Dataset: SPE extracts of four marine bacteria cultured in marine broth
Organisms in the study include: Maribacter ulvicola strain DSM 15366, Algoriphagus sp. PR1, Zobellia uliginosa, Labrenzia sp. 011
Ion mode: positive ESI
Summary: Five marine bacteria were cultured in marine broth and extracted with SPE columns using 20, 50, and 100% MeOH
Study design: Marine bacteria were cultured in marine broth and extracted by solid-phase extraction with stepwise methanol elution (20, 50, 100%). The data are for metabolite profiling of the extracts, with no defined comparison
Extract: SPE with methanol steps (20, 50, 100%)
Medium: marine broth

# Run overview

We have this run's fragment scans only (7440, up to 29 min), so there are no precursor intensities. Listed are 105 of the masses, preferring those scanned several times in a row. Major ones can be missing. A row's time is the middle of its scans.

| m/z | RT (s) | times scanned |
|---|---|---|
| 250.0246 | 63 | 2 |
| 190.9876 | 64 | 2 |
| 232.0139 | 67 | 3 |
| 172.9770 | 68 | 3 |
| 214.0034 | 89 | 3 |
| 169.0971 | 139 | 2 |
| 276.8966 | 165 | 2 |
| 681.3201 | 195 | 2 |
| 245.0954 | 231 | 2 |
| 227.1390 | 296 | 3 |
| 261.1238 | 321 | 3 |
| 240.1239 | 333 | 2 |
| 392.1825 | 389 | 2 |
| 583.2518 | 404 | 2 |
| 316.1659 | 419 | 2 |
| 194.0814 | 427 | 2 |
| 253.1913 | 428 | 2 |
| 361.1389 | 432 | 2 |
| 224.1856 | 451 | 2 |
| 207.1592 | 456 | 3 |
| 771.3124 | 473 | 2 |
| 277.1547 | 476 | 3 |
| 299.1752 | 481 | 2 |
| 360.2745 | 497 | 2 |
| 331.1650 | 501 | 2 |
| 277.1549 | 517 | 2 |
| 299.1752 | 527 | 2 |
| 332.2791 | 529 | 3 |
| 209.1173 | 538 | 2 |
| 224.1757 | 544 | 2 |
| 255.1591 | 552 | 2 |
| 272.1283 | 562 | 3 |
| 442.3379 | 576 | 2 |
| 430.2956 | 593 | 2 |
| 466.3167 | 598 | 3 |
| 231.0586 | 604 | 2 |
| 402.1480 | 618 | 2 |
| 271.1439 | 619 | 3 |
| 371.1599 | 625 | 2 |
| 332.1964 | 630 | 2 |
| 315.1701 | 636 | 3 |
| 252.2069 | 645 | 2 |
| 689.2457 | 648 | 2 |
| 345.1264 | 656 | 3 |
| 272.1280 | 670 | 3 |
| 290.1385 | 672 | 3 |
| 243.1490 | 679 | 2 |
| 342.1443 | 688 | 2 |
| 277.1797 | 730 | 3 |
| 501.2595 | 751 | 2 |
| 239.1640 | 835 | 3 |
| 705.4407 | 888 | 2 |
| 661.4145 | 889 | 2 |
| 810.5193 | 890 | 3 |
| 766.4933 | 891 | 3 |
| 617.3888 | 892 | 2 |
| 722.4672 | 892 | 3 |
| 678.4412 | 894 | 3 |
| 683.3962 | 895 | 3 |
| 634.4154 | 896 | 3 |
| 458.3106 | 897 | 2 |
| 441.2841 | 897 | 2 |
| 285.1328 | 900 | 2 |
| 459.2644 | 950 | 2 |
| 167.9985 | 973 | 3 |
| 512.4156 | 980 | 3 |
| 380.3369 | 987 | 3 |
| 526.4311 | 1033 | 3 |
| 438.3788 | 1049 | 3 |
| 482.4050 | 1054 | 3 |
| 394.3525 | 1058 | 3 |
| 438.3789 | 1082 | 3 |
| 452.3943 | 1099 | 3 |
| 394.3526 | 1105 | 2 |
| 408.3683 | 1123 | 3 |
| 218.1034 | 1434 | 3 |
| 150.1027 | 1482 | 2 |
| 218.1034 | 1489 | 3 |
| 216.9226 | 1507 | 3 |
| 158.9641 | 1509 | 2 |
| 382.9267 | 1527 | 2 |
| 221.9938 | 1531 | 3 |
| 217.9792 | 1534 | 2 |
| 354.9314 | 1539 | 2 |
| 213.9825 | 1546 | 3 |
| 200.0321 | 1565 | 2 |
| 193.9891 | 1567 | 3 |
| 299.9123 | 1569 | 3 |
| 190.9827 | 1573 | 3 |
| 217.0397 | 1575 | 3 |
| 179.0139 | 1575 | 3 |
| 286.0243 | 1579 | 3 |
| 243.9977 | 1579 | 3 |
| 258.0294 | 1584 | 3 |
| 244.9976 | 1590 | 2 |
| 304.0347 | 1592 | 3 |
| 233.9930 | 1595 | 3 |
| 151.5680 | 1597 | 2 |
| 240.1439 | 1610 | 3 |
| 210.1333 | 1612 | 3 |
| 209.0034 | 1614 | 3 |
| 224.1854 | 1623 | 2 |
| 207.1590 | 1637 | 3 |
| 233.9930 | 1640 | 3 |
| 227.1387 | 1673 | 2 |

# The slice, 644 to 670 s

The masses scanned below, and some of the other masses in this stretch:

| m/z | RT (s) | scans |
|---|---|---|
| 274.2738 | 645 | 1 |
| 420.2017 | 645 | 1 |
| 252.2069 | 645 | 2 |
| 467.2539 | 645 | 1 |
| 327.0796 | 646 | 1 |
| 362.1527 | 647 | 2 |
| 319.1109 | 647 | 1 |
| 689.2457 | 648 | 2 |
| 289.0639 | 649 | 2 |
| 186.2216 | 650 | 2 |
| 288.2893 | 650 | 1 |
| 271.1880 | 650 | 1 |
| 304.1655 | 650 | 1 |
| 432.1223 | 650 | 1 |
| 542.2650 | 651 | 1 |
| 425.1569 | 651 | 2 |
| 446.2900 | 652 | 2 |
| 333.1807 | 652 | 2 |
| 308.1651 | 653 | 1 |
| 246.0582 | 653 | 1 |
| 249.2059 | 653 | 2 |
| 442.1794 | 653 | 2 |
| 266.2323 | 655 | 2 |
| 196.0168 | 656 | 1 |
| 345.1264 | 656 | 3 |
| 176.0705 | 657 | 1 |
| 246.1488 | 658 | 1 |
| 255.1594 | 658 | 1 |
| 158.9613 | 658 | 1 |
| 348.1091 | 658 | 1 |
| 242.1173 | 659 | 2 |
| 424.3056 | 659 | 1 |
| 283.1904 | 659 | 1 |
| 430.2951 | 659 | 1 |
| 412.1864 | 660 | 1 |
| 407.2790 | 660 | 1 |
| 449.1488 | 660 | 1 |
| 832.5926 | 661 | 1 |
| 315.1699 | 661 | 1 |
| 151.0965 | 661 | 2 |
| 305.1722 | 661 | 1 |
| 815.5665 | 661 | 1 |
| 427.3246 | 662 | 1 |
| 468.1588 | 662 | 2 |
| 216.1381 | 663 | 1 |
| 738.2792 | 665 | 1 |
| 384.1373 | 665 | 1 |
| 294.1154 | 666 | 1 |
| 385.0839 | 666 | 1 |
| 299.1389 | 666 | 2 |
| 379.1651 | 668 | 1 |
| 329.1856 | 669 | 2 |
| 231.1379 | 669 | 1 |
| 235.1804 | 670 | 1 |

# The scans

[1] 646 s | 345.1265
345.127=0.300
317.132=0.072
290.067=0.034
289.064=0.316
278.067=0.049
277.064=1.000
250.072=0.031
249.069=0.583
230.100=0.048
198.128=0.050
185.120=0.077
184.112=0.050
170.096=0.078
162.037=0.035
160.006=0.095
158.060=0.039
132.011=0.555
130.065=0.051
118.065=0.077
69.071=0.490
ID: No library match. Ranked ion formulas (unconfirmed): C18H21N2O3S+ 0.58. The first would be C18H20N2O3S as [M+H]+. Under C18H21N2O3S+: assigned product ions: 317.132 C17H21N2O2S+, 289.064 C14H13N2O3S+, 277.064 C13H13N2O3S+, 249.069 C12H13N2O2S+, 230.100 C14H16NS+, 198.128 C14H16N+, 184.112 C13H14N+, 170.096 C12H12N+, 160.006 C5H6NO3S+, 132.011 C4H6NO2S+, 130.065 C9H8N+, 118.065 C8H8N+, 69.071 C5H9+. Precursor loses C4H8 to 289.064, C5H8 to 277.064.

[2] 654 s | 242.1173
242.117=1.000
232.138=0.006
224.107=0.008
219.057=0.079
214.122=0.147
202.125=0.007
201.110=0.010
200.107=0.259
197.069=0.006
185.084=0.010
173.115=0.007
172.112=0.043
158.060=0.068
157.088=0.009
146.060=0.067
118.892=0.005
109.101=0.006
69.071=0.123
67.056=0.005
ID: The ion is C15H16NO2+.
Annotated peaks: 69.071 C5H9+ | 146.060 C9H8NO+ loss of C6H8O | 158.060 C10H8NO+ loss of C5H8O | 172.112 C12H14N+ loss of C3H2O2 | 200.107 C13H14NO+ loss of C2H2O | 214.122 C14H16NO+ loss of CO | 242.117 precursor

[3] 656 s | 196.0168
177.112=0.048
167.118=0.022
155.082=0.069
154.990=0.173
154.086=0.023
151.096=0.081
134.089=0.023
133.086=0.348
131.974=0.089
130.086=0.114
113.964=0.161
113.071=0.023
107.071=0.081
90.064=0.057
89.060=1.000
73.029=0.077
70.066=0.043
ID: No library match. Formula: undetermined.

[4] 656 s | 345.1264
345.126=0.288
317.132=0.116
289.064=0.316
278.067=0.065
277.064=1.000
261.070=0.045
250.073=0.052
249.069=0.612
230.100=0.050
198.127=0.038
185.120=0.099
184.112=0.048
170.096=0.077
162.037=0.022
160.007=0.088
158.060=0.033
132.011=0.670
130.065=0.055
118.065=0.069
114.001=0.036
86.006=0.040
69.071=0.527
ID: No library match. Ranked ion formulas (unconfirmed): C18H21N2O3S+ 0.61. The first would be C18H20N2O3S as [M+H]+. Under C18H21N2O3S+: assigned ions: 317.132 C17H21N2O2S+, 289.064 C14H13N2O3S+, 277.064 C13H13N2O3S+, 261.070 C13H13N2O2S+, 249.069 C12H13N2O2S+, 230.100 C14H16NS+, 184.112 C13H14N+, 170.096 C12H12N+, 160.007 C5H6NO3S+, 132.011 C4H6NO2S+, 130.065 C9H8N+, 118.065 C8H8N+, 69.071 C5H9+. Precursor loses CO to 317.132, C4H8 to 289.064, C5H8 to 277.064.

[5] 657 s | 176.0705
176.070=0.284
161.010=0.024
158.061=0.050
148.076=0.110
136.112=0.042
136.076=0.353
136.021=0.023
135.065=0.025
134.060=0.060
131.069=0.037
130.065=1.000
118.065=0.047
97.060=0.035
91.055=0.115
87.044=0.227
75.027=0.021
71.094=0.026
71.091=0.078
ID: C10H10NO2+; most likely C10H9NO2 as [M+H]+. No structure assigned.
Annotated peaks: 87.044 C4H7O2+ loss of C6H3N | 91.055 C7H7+ loss of C3H3NO2 | 118.065 C8H8N+ loss of C2H2O2 | 130.065 C9H8N+ loss of CH2O2 | 134.060 C8H8NO+ loss of C2H2O | 148.076 C9H10NO+ loss of CO | 158.061 C10H8NO+ loss of H2O | 176.070 precursor

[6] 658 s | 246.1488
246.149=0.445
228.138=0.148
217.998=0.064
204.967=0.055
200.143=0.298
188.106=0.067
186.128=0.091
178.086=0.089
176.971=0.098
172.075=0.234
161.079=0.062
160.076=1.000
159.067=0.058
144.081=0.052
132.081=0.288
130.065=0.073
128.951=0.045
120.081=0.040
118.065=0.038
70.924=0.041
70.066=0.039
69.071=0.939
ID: The ion is C15H20NO2+.
Annotated peaks: 69.071 C5H9+ | 120.081 C8H10N+ | 130.065 C9H8N+ | 132.081 C9H10N+ | 144.081 C10H10N+ | 160.076 C10H10NO+ loss of C5H10O | 172.075 C11H10NO+ loss of C4H10O | 178.086 C10H12NO2+ loss of C5H8 | 186.128 C13H16N+ loss of C2H4O2 | 188.106 C12H14NO+ loss of C3H6O | 200.143 C14H18N+ loss of CH2O2 | 228.138 C15H18NO+ loss of H2O | 246.149 precursor

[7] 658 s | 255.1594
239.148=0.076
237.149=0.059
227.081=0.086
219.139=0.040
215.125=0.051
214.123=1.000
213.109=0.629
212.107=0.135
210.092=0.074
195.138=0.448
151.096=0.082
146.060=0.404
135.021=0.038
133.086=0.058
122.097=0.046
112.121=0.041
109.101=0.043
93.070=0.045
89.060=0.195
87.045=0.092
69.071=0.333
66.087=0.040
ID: Best ion formula, uncertain: C14H23O4+. This spectrum alone may not be enough to confirm it.

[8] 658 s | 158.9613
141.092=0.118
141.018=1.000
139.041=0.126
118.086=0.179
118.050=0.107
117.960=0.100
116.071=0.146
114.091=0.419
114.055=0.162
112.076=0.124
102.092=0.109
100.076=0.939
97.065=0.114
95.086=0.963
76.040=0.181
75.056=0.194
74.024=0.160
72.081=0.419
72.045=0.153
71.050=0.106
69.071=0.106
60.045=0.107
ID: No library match. Formula: undetermined.

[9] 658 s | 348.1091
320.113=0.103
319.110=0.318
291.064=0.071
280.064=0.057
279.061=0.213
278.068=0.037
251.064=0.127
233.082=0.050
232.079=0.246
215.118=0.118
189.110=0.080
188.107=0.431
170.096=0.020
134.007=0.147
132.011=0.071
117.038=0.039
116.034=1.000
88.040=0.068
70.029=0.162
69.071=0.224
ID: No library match. Formula: undetermined. By mass alone: 116.034 C4H6NO3+, 88.040 C3H6NO2+, 70.029 C3H4NO+, 69.071 C5H9+.

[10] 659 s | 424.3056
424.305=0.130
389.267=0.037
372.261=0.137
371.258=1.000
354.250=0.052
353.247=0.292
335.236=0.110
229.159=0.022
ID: [M+NH4]+ of C24H38O5; probably 3-Dehydrocholic acid, CC(CCC(=O)O)C1CCC2C3C(O)CC4CC(=O)CCC4(C)C3CC(O)C12C or a near isomer. Likely class: Steroids and steroid derivatives.
Annotated peaks: 335.236 C24H31O+ | 353.247 C24H33O2+ | 371.258 C24H35O3+ loss of 2 H2O + NH3 | 424.305 precursor
Possible structures for C24H38O5 [M+NH4]+ (probability): 3-Dehydrocholic acid, CC(CCC(=O)O)C1CCC2C3C(O)CC4CC(=O)CCC4(C)C3CC(O)C12C, p=0.39 | other, p=0.61

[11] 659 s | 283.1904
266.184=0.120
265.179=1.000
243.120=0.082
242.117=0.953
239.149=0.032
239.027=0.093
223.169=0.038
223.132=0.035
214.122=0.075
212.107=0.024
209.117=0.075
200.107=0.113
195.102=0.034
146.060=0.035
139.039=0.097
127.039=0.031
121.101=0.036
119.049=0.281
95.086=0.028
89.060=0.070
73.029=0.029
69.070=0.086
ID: C16H27O4+; most likely C16H26O4 as [M+H]+. No structure assigned.
Annotated peaks: 69.070 C5H9+ | 119.049 C8H7O+ | 139.039 C7H7O3+ | 209.117 C12H17O3+ loss of C4H10O | 265.179 C16H25O3+ loss of H2O

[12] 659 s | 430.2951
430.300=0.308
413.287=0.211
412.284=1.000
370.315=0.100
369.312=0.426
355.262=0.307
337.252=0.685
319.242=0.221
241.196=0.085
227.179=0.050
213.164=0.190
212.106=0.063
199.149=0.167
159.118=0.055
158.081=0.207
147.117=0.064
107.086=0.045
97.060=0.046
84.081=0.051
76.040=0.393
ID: [M+H-2H2O]+ of C26H43NO6; best candidate, uncertain: glycocholic acid, CC(CCC(=O)NCC(=O)O)C1CCC2C3C(O)CC4CC(O)CCC4(C)C3CC(O)C12C.
Annotated peaks: 76.040 C2H6NO2+ | 84.081 C5H10N+ | 107.086 C8H11+ | 147.117 C11H15+ | 158.081 C7H12NO3+ | 159.118 C12H15+ | 199.149 C15H19+ | 212.106 C14H14NO+ | 213.164 C16H21+ | 227.179 C17H23+ | 241.196 C18H25+ | 319.242 C24H31+ | 337.252 C24H33O+ loss of C2H7NO3 | 355.262 C24H35O2+ loss of C2H5NO2 | 412.284 C26H38NO3+ loss of H2O | 430.300 precursor
Possible structures for C26H43NO6 [M+H-2H2O]+ (probability): glycocholic acid, CC(CCC(=O)NCC(=O)O)C1CCC2C3C(O)CC4CC(O)CCC4(C)C3CC(O)C12C, p=0.52 | CC(CCC(=O)NCC(=O)O)C1CCC2C3(O)CCC4CC(O)CCC4(C)C3CC(O)C12C, p=0.07 | other, p=0.41

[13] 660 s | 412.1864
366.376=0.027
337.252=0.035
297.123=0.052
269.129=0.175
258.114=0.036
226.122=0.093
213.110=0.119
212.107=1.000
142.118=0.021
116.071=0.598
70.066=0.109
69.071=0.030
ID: Best ion formula, uncertain: C22H26N3O5+.
Annotated peaks: 70.066 C4H8N+ | 116.071 C5H10NO2+ | 212.107 C14H14NO+ | 226.122 C15H16NO+ | 269.129 C16H17N2O2+ | 297.123 C17H17N2O3+
Possible structures (probability): Cc1ccc(C(=O)c2ccc(CC(=O)NCC(=O)N3CCCC3C(=O)O)n2C)cc1 as [M+H]+ (in silico), p=0.10 | O=C(NCC(=O)N1CCCC1C(=O)O)OCC1c2ccccc2-c2ccccc21 as [M+NH4]+, p=0.08 | other, p=0.82

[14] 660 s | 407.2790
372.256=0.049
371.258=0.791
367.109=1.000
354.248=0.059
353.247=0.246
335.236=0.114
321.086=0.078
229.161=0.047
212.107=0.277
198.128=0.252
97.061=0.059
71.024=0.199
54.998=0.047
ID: Best ion formula, uncertain: C24H39O5+. Much of the strong signal is not assigned to this ion.

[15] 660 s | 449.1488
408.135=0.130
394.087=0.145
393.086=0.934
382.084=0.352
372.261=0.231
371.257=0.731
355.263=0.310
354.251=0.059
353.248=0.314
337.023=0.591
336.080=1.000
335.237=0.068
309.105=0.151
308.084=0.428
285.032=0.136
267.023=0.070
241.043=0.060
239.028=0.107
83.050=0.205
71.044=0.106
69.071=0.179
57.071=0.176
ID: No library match. Formula: undetermined. Precursor loses C4H8 to 393.086. By mass alone: 83.050 C5H7O+, 69.071 C5H9+, 57.071 C4H9+.

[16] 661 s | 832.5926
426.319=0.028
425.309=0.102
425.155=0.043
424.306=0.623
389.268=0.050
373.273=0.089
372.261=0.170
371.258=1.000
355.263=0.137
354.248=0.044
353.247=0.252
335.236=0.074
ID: Best ion formula, uncertain: C48H82NO10+.
Annotated peaks: 335.236 C24H31O+ | 353.247 C24H33O2+ | 354.248 C16H36NO7+ | 355.263 C24H35O2+ | 371.258 C24H35O3+ | 373.273 C24H37O3+ | 389.268 C24H37O4+ | 424.306 C24H42NO5+

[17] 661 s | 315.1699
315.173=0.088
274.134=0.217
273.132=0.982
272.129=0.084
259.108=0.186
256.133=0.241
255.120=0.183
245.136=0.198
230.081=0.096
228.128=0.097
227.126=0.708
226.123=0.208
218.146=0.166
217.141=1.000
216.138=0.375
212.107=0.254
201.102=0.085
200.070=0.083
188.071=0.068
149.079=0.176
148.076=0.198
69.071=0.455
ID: The ion is C18H23N2O3+. Another ion of the same compound would help confirm this. Much of the strong signal is not assigned to this ion.

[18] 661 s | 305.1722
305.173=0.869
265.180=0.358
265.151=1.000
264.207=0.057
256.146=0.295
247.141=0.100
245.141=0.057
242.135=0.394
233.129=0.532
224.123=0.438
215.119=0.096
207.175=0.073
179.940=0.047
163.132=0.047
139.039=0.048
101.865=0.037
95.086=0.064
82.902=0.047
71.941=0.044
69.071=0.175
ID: Appears at about the same time as scan 11, and the two masses fit one molecule, C16H26O4, as [M+H]+ there and [M+Na]+ here. The ion is then C16H26NaO4+.

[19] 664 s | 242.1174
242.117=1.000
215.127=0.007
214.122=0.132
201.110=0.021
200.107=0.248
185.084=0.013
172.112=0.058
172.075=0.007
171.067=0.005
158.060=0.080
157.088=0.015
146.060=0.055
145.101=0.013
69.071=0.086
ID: The ion is C15H16NO2+.
Annotated peaks: 69.071 C5H9+ | 145.101 C11H13+ loss of C4H3NO2 | 146.060 C9H8NO+ loss of C6H8O | 158.060 C10H8NO+ loss of C5H8O | 172.112 C12H14N+ loss of C3H2O2 | 200.107 C13H14NO+ loss of C2H2O | 214.122 C14H16NO+ loss of CO | 242.117 precursor

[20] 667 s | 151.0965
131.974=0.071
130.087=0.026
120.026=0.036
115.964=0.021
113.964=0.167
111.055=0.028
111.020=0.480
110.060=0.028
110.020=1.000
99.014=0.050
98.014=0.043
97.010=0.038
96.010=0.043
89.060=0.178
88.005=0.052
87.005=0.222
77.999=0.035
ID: Best ion formula, uncertain: C6H15O4+. Much of the strong signal is not assigned to this ion.

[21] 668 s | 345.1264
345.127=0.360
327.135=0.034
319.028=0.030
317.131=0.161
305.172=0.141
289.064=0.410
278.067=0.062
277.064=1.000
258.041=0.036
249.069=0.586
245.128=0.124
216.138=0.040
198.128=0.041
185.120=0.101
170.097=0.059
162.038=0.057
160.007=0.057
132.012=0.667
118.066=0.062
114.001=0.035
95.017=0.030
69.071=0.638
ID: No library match. Ranked ion formulas (unconfirmed): C18H21N2O3S+ 0.65. The first would be C18H20N2O3S as [M+H]+. Under C18H21N2O3S+: assigned product ions: 317.131 C17H21N2O2S+, 289.064 C14H13N2O3S+, 277.064 C13H13N2O3S+, 249.069 C12H13N2O2S+, 245.128 C14H17N2O2+, 216.138 C14H18NO+, 198.128 C14H16N+, 170.097 C12H12N+, 162.038 C9H8NS+, 132.012 C4H6NO2S+, 118.066 C8H8N+, 69.071 C5H9+. Precursor loses CO to 317.131, C4H8 to 289.064, C5H8 to 277.064.

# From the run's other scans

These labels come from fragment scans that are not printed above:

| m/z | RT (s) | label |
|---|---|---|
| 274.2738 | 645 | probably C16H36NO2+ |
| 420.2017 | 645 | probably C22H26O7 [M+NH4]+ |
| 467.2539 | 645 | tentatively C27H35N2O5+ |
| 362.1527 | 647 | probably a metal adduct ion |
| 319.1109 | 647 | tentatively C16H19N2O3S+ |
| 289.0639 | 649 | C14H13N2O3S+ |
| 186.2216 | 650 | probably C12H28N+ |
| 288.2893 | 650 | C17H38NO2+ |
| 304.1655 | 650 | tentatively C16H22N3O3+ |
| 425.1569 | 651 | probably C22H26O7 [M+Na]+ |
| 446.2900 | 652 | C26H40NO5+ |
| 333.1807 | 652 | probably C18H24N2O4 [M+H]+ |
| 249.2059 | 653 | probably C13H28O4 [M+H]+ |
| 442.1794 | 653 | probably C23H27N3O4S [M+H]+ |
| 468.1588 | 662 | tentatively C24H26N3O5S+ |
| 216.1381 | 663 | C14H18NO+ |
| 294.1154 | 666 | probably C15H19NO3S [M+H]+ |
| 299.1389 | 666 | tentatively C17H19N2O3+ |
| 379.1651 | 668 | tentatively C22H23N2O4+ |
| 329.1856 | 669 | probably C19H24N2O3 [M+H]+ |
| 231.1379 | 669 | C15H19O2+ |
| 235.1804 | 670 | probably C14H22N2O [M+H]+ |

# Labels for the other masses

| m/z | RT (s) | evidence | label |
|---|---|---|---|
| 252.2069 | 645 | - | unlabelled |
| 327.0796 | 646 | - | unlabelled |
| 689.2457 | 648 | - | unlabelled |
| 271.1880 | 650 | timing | probably [M+Na]+ of the molecule that gives 249.2059 (C13H28O4) |
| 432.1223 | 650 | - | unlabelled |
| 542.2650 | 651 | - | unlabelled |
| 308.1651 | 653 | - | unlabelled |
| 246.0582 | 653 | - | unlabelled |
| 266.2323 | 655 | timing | probably [M+NH4]+ of the molecule that gives 249.2059 (C13H28O4) |
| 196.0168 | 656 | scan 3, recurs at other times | unlabelled (perhaps background, or a peak's tail) |
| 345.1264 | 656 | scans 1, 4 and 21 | unlabelled |
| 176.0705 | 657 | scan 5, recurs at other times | probably C10H9NO2 [M+H]+ (perhaps background, or a peak's tail) |
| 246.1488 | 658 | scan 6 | C15H20NO2+ |
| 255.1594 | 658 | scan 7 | tentatively C14H23O4+ |
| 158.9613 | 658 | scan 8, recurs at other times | unlabelled (perhaps background, or a peak's tail) |
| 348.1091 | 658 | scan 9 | unlabelled |
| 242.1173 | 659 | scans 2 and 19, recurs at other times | C15H16NO2+ (perhaps background, or a peak's tail) |
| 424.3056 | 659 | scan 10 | likely 3-Dehydrocholic acid or an isomer, C24H38O5 [M+NH4]+ |
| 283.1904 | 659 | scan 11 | probably C16H26O4 [M+H]+ |
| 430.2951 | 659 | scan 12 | tentatively glycocholic acid, C26H43NO6 [M+H-2H2O]+ |
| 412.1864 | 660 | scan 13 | tentatively C22H26N3O5+ |
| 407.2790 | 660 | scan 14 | tentatively C24H39O5+ (the spectrum may be mixed) |
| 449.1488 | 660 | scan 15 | unlabelled |
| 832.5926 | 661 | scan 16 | tentatively C48H82NO10+ |
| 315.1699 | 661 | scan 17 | probably C18H23N2O3+ (the spectrum may be mixed) |
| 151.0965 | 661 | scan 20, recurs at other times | tentatively C6H15O4+ (the spectrum may be mixed) (perhaps background, or a peak's tail) |
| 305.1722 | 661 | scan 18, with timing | probably [M+Na]+ of the molecule that gives 283.1904 (C16H26O4) |
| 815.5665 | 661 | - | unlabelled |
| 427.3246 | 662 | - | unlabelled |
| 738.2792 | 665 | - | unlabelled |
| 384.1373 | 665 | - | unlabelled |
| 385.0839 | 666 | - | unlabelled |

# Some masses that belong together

- At 653 s, 3 masses probably come from one molecule, C13H28O4: 249.2059 [M+H]+, 271.1880 [M+Na]+ and 266.2323 [M+NH4]+.
- At 659 s, 2 masses probably come from one molecule, C16H26O4: 283.1904 [M+H]+ and 305.1722 [M+Na]+.